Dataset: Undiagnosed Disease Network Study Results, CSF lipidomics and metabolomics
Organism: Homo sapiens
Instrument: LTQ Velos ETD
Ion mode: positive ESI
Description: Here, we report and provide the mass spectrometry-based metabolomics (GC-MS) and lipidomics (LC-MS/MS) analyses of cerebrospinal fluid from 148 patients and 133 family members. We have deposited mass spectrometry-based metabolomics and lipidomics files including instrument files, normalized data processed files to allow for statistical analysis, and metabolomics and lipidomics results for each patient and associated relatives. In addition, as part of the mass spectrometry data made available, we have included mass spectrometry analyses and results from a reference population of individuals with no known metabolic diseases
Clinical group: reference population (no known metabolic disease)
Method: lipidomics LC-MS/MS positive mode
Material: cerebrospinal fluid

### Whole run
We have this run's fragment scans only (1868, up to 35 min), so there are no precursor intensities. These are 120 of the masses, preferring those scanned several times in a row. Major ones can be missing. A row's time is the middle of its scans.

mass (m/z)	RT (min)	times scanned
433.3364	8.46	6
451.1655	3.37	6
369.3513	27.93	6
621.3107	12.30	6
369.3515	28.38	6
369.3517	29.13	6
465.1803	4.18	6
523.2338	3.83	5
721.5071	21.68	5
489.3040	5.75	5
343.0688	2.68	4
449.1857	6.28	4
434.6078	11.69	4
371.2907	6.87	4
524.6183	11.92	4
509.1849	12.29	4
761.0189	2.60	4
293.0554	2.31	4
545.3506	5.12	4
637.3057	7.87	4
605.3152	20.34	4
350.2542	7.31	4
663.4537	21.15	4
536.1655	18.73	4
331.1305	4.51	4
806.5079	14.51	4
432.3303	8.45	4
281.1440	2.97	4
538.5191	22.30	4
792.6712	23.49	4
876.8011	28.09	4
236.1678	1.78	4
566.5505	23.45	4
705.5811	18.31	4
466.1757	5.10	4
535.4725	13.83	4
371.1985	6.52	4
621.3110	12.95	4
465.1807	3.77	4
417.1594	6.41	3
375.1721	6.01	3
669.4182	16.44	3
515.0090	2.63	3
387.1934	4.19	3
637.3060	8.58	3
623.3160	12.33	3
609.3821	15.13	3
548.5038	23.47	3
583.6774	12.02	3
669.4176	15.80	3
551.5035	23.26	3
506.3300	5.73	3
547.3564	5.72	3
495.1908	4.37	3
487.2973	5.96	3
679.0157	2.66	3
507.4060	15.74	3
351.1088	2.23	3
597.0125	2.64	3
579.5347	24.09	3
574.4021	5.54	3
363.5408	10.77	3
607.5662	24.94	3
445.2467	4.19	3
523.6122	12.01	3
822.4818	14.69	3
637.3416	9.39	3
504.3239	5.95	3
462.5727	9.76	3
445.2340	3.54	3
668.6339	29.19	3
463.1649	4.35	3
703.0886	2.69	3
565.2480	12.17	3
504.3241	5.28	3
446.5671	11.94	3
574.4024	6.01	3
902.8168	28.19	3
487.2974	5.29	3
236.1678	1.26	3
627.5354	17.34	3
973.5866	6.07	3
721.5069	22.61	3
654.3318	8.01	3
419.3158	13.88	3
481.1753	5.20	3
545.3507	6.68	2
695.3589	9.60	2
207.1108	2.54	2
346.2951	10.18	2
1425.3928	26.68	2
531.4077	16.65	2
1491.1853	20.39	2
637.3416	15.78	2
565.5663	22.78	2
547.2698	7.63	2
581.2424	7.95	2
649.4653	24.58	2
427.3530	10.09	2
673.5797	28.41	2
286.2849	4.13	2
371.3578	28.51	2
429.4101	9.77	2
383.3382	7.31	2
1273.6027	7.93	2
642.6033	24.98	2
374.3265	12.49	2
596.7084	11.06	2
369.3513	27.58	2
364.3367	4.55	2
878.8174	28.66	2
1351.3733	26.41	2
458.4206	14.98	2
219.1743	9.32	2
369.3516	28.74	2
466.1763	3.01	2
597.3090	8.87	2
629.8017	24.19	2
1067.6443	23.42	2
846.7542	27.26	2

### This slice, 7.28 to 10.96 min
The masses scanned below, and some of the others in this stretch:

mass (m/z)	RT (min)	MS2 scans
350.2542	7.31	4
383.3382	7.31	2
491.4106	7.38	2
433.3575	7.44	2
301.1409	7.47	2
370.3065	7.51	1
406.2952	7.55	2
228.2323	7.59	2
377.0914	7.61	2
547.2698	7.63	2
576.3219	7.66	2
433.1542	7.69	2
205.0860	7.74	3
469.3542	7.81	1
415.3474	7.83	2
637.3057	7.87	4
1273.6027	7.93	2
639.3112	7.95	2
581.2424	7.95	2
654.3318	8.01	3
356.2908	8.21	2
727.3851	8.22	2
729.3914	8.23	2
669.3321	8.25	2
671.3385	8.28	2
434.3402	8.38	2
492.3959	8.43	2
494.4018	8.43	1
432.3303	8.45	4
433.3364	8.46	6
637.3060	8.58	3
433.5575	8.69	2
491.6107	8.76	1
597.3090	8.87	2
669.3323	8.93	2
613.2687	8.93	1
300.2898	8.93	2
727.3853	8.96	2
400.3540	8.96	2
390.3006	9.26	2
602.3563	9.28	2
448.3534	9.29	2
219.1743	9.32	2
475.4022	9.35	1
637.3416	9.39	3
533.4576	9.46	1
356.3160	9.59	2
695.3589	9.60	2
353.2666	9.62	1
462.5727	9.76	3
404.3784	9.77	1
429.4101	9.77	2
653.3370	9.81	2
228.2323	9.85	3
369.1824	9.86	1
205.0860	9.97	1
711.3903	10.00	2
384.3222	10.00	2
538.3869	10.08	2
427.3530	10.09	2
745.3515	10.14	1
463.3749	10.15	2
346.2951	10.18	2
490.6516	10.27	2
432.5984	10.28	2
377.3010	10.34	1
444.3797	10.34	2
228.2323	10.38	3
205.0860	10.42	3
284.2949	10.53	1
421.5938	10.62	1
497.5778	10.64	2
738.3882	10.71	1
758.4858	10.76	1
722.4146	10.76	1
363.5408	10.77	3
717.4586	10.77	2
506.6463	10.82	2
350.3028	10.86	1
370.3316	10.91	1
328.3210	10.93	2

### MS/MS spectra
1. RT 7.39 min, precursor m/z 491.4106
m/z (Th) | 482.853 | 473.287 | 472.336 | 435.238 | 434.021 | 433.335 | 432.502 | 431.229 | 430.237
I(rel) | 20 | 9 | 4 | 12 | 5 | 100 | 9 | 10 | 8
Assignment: Tentative formulas, best first: C32H51N4+, score 0.13. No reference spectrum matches.

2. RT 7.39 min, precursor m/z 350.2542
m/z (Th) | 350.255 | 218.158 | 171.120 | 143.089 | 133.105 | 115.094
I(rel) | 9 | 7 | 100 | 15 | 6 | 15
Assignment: Tentative formulas, best first: C18H40NOS2+, score 0.16. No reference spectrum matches.

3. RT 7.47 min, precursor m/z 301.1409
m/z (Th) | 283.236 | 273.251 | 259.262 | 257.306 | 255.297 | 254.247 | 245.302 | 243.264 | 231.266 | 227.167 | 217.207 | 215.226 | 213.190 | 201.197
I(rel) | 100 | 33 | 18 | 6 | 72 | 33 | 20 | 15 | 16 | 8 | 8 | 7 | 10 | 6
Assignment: Best ion formula, uncertain: C16H22NaO4+.

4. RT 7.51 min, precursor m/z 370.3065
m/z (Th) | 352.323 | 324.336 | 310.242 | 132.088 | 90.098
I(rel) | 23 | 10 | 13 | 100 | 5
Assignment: Ion formula C20H40N3O3+; adduct and structure open. This scan alone may not settle the call.

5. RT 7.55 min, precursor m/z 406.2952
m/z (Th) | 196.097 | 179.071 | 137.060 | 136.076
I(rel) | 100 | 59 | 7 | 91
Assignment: [M+H]+ of C24H39NO4; probably methyl 3-(4-hydroxyphenyl)-2-(tetradecanoylamino)propanoate, CCCCCCCCCCCCCC(=O)NC(Cc1ccc(O)cc1)C(=O)OC or a near isomer. (p = 0.72).
Peak assignments:
  136.076: C8H10NO+
  137.060: C8H9O2+
  179.071: C10H11O3+
  196.097: C10H14NO3+

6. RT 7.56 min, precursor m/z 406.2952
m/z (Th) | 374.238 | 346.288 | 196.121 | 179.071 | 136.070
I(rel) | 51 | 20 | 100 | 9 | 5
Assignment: Ion formula C24H40NO4+; adduct and structure open. This scan alone may not settle the call. Some main peaks are unassigned, so the spectrum may be mixed.

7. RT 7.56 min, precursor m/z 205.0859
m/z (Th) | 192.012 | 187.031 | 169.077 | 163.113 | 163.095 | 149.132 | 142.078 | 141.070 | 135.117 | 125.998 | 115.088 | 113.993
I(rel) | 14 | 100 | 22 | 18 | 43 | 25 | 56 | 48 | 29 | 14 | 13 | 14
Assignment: Best ion formula, uncertain: C12H13O3+.

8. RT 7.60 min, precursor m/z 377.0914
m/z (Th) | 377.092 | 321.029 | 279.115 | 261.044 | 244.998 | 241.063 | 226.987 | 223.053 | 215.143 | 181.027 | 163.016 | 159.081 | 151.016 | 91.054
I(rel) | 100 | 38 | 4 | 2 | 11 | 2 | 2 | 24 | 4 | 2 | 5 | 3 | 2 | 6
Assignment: Neutral losses: C4H8 to 321.029, H3PO4 to 279.115. By mass alone: 91.054 C7H7+. Tentative formulas, best first: C15H23O7P2+, score 0.23. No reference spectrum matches.

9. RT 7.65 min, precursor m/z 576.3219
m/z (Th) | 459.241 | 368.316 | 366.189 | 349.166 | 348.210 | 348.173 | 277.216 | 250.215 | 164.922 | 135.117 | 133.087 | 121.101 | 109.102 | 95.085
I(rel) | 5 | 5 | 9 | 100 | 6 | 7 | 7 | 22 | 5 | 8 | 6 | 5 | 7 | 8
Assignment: By mass alone: 135.117 C10H15+, 109.102 C8H13+, 95.085 C7H11+. No confident formula. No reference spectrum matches.

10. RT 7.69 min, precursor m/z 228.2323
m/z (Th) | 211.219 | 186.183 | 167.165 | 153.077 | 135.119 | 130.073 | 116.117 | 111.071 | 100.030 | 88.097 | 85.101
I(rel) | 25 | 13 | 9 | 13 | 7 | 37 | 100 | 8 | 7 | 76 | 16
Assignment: Best ion formula, uncertain: C14H30NO+. This scan alone may not settle the call.

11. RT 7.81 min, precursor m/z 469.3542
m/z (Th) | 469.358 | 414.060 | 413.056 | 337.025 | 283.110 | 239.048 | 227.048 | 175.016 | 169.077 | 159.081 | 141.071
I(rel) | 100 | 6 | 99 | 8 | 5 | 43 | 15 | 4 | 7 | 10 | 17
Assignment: By mass alone: 169.077 C11H9N2+, 141.071 C11H9+. No confident formula. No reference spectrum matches.

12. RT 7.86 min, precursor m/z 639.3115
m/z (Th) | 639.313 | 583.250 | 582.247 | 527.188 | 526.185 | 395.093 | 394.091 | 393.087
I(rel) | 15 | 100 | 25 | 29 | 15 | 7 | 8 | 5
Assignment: Neutral losses: C4H8 to 583.250. Tentative formulas, best first: C31H47N2O12+, score 0.15. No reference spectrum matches.

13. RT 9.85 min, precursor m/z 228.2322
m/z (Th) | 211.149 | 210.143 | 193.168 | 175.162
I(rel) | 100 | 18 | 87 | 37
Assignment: Best ion formula, uncertain: C14H30NO+. This scan alone may not settle the call. Some main peaks are unassigned, so the spectrum may be mixed.

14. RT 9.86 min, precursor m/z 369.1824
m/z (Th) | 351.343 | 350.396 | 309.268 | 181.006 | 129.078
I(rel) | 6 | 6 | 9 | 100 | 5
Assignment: Best ion formula, uncertain: C20H30ClO4+. (p = 0.70).
Peak assignments:
  181.006: C9H6ClO2+

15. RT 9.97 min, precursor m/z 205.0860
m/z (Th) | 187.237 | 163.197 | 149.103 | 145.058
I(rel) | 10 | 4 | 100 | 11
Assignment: Best ion formula, uncertain: C12H13O3+. This scan alone may not settle the call. Some main peaks are unassigned, so the spectrum may be mixed.

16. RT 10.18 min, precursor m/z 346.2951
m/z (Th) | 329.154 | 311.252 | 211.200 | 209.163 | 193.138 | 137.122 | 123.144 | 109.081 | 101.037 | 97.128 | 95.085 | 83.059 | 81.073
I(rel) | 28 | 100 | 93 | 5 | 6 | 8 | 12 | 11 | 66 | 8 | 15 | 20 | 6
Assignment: Best ion formula, uncertain: C19H40NO4+. This scan alone may not settle the call. Some main peaks are unassigned, so the spectrum may be mixed.

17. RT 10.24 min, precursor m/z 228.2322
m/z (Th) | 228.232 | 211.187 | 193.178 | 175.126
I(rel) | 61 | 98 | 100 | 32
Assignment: Best ion formula, uncertain: C14H30NO+. This scan alone may not settle the call. Some main peaks are unassigned, so the spectrum may be mixed.

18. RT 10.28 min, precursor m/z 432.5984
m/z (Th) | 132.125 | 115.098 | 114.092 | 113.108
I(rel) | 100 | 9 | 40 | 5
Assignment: By mass alone: 114.092 C6H12NO+, 113.108 C6H13N2+. No confident formula. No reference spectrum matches.

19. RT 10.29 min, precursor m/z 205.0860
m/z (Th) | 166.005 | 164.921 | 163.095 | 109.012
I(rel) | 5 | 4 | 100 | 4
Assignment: Best ion formula, uncertain: C12H13O3+. Some main peaks are unassigned, so the spectrum may be mixed.

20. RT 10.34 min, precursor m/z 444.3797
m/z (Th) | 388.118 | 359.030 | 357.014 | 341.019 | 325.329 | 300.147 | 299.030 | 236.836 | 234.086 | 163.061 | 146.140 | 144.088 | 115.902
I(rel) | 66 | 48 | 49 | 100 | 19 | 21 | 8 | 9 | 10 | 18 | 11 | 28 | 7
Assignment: Reads as siloxane background ion. (p = 0.95)

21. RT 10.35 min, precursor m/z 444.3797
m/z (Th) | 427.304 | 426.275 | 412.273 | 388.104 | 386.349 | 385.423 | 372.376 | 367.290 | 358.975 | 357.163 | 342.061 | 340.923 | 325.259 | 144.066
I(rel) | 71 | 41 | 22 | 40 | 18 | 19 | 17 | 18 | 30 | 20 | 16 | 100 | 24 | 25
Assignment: Reads as siloxane background ion. This scan alone may not settle the call. (p = 0.93)

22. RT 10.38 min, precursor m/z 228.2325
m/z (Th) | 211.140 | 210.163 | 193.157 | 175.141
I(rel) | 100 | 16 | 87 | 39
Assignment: Best ion formula, uncertain: C14H30NO+. This scan alone may not settle the call. Some main peaks are unassigned, so the spectrum may be mixed.

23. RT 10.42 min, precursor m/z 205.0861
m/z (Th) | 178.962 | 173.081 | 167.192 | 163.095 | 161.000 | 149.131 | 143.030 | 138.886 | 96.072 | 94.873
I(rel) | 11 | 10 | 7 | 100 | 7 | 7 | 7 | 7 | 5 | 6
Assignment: Best ion formula, uncertain: C12H13O3+. This scan alone may not settle the call.

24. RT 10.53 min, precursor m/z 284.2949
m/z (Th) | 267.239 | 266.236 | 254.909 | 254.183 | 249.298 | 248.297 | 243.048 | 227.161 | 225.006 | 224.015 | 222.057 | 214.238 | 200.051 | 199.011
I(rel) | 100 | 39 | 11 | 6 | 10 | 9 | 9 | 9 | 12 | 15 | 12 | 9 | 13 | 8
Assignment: Best ion formula, uncertain: C18H38NO+.

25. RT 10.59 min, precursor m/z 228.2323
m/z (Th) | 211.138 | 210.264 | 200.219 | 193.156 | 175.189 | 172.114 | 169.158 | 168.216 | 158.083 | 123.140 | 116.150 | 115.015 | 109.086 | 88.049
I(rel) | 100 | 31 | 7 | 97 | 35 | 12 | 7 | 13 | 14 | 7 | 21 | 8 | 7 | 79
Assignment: Best ion formula, uncertain: C14H30NO+. This scan alone may not settle the call. Some main peaks are unassigned, so the spectrum may be mixed.

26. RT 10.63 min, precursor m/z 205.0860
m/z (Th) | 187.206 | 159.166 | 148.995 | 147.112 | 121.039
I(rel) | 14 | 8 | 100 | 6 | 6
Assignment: Best ion formula, uncertain: C12H13O3+. This scan alone may not settle the call. Some main peaks are unassigned, so the spectrum may be mixed.

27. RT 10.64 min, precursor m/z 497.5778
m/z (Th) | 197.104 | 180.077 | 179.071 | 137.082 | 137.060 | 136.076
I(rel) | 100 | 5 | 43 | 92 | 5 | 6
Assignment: By mass alone: 137.082 C6H9N4+, 136.076 C8H10NO+. No confident formula. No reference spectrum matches.

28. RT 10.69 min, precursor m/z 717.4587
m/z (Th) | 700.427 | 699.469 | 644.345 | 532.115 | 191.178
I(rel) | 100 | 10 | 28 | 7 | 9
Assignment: Best ion formula, uncertain: C42H61N4O6+. This scan alone may not settle the call.

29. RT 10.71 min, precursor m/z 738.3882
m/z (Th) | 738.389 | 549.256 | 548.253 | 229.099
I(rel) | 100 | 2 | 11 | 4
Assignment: Tentatively Antioxidant TH-1790, Cc1cc(C(C)(C)C)c(O)c(C)c1Cn1c(=O)n(Cc2c(C)cc(C(C)(C)C)c(O)c2C)c(=O)n(Cc2c(C)cc(C(C)(C)C)c(O)c2C)c1=O (C42H57N3O6, [M+K]+). Another ion of the same compound would help confirm this. (p = 0.68).
Peak assignments:
  229.099: C13H18KO+
  548.253: C29H39KN3O5+
  738.389: precursor

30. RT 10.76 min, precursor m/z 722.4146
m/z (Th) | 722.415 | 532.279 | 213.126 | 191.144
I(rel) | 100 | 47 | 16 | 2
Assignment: Elutes with scan 29, and together they fit one molecule, C42H57N3O6, as [M+K]+ there and [M+Na]+ here. Tentatively Antioxidant TH-1790, Cc1cc(C(C)(C)C)c(O)c(C)c1Cn1c(=O)n(Cc2c(C)cc(C(C)(C)C)c(O)c2C)c(=O)n(Cc2c(C)cc(C(C)(C)C)c(O)c2C)c1=O (C42H57N3O6, [M+Na]+). (p = 0.57).
Possible structures for C42H57N3O6 [M+Na]+ (probability):
  Antioxidant TH-1790, Cc1cc(C(C)(C)C)c(O)c(C)c1Cn1c(=O)n(Cc2c(C)cc(C(C)(C)C)c(O)c2C)c(=O)n(Cc2c(C)cc(C(C)(C)C)c(O)c2C)c1=O (0.57)
  CCc1cc(Cn2c(=O)n(Cc3cc(CC)c(O)c(C(C)(C)C)c3)c(=O)n(Cc3cc(CC)c(O)c(C(C)(C)C)c3)c2=O)cc(C(C)(C)C)c1O (0.04)
  CC(C)c1cc(Cn2c(=O)n(Cc3cc(C(C)C)c(O)c(C(C)C)c3)c(=O)n(Cc3cc(C(C)C)c(O)c(C(C)C)c3)c2=O)cc(C(C)C)c1O (0.04)
  something else (0.35)
Peak assignments:
  191.144: C13H19O+
  213.126: C13H18NaO+
  532.279: C29H39N3NaO5+
  722.415: precursor

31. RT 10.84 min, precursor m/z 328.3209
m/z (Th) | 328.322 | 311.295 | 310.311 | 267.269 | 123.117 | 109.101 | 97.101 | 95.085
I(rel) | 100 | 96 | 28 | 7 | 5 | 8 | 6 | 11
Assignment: [M+H]+ of C20H41NO2; probably NAE 18:0, CCCCCCCCCCCCCCCCCC(=O)NCCO or a near isomer. (p = 0.70).
Peak assignments:
  95.085: C7H11+
  97.101: C7H13+
  109.101: C8H13+
  123.117: C9H15+
  267.269: C18H35O+ (loss of C2H7NO)
  310.311: C20H40NO+ (loss of H2O)
  311.295: C20H39O2+ (loss of NH3)
  328.322: precursor

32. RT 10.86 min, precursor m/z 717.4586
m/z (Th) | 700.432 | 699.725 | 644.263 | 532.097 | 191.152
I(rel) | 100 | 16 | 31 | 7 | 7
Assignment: Comes out with scan 29, and the two masses fit one molecule, C42H57N3O6, as [M+K]+ there and [M+NH4]+ here. [M+NH4]+ of C42H57N3O6, probably Antioxidant TH-1790, Cc1cc(C(C)(C)C)c(O)c(C)c1Cn1c(=O)n(Cc2c(C)cc(C(C)(C)C)c(O)c2C)c(=O)n(Cc2c(C)cc(C(C)(C)C)c(O)c2C)c1=O. This scan alone may not settle the call. (p = 0.76).
Possible structures for C42H57N3O6 [M+NH4]+ (probability):
  Antioxidant TH-1790, Cc1cc(C(C)(C)C)c(O)c(C)c1Cn1c(=O)n(Cc2c(C)cc(C(C)(C)C)c(O)c2C)c(=O)n(Cc2c(C)cc(C(C)(C)C)c(O)c2C)c1=O (0.76)
  something else (0.24)
Peak assignments:
  700.432: C42H58N3O6+ (loss of NH3)

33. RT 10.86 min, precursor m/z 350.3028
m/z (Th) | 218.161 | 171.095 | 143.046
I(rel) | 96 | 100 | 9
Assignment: Appears at about the same time as scan 31, and the two masses fit one molecule, C20H41NO2, as [M+H]+ there and [M+Na]+ here. That would make the ion C20H41NNaO2+.

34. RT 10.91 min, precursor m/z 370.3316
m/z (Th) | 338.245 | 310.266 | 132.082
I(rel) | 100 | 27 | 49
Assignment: Best ion formula, uncertain: C22H44NO3+. Some main peaks are unassigned, so the spectrum may be mixed.

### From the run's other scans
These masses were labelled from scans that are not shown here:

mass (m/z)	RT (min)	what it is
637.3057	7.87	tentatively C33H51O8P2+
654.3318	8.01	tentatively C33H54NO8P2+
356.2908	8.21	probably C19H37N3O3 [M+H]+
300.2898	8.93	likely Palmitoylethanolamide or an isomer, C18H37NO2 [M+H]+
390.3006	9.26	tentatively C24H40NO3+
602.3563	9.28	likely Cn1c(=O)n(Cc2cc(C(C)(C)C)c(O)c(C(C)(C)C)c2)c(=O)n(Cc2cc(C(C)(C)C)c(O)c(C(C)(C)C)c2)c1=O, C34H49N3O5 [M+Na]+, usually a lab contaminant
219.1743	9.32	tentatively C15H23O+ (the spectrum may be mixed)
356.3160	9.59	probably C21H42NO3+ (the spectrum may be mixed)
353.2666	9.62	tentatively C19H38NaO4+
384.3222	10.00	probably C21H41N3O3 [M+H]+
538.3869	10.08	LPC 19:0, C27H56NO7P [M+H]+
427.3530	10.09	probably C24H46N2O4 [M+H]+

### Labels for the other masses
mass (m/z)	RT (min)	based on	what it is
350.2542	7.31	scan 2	not assigned
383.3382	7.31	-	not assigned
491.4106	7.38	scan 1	not assigned
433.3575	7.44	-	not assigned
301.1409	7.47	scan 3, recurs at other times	tentatively C16H22NaO4+ (perhaps background, or a peak's tail)
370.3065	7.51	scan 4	probably C20H40N3O3+
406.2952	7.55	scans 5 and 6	likely methyl 3-(4-hydroxyphenyl)-2-(tetradecanoylamino)propanoate or an isomer, C24H39NO4 [M+H]+
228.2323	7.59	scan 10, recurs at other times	tentatively C14H30NO+ (perhaps background, or a peak's tail)
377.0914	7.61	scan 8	not assigned
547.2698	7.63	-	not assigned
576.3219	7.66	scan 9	not assigned
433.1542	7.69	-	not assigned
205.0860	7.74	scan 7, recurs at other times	tentatively C12H13O3+ (perhaps background, or a peak's tail)
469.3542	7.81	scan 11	not assigned
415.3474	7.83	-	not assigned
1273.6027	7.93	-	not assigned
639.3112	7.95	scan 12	not assigned
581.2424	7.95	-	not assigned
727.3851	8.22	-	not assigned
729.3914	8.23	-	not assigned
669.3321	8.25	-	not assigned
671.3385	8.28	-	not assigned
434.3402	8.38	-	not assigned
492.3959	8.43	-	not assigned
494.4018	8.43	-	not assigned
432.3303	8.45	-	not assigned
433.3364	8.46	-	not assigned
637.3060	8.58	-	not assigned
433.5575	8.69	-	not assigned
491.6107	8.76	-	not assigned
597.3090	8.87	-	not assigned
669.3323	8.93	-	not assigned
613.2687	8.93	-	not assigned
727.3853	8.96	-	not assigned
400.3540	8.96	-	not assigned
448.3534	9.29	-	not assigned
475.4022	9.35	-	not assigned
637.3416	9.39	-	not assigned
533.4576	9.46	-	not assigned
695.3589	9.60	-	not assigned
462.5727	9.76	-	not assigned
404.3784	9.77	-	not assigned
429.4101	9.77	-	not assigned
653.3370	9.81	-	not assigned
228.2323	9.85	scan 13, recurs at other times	tentatively C14H30NO+ (the spectrum may be mixed) (perhaps background, or a peak's tail)
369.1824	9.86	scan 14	tentatively C20H30ClO4+
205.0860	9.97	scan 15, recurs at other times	tentatively C12H13O3+ (the spectrum may be mixed) (perhaps background, or a peak's tail)
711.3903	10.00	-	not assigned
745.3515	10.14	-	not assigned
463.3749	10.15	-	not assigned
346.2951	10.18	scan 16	tentatively C19H40NO4+ (the spectrum may be mixed)
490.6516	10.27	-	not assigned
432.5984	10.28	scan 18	not assigned
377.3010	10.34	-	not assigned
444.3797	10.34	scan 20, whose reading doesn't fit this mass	not assigned
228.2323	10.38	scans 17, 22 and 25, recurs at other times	tentatively C14H30NO+ (the spectrum may be mixed) (perhaps background, or a peak's tail)
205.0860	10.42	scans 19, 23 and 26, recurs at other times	tentatively C12H13O3+ (the spectrum may be mixed) (perhaps background, or a peak's tail)
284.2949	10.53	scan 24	tentatively C18H38NO+
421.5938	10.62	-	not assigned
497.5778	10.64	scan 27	not assigned
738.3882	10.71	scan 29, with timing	probably [M+K]+ of the molecule that gives 717.4586 (likely Antioxidant TH-1790), usually a lab contaminant
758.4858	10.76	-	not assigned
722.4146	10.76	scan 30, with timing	probably [M+Na]+ of the molecule that gives 717.4586 (likely Antioxidant TH-1790), usually a lab contaminant
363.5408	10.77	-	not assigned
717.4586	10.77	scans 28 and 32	likely Antioxidant TH-1790, C42H57N3O6 [M+NH4]+, usually a lab contaminant
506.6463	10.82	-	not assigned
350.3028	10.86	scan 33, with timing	probably [M+Na]+ of the molecule that gives 328.3210 (likely NAE 18:0 or an isomer)
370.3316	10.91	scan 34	tentatively C22H44NO3+ (the spectrum may be mixed)
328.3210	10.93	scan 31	likely NAE 18:0 or an isomer, C20H41NO2 [M+H]+

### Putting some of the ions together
- At 10.77 min, 3 masses probably come from one molecule, likely Antioxidant TH-1790 (C42H57N3O6), usually a lab contaminant: 717.4586 [M+NH4]+, 722.4146 [M+Na]+ and 738.3882 [M+K]+.
- At 10.93 min, 2 masses probably come from one molecule, likely NAE 18:0 or an isomer (C20H41NO2): 328.3210 [M+H]+ and 350.3028 [M+Na]+.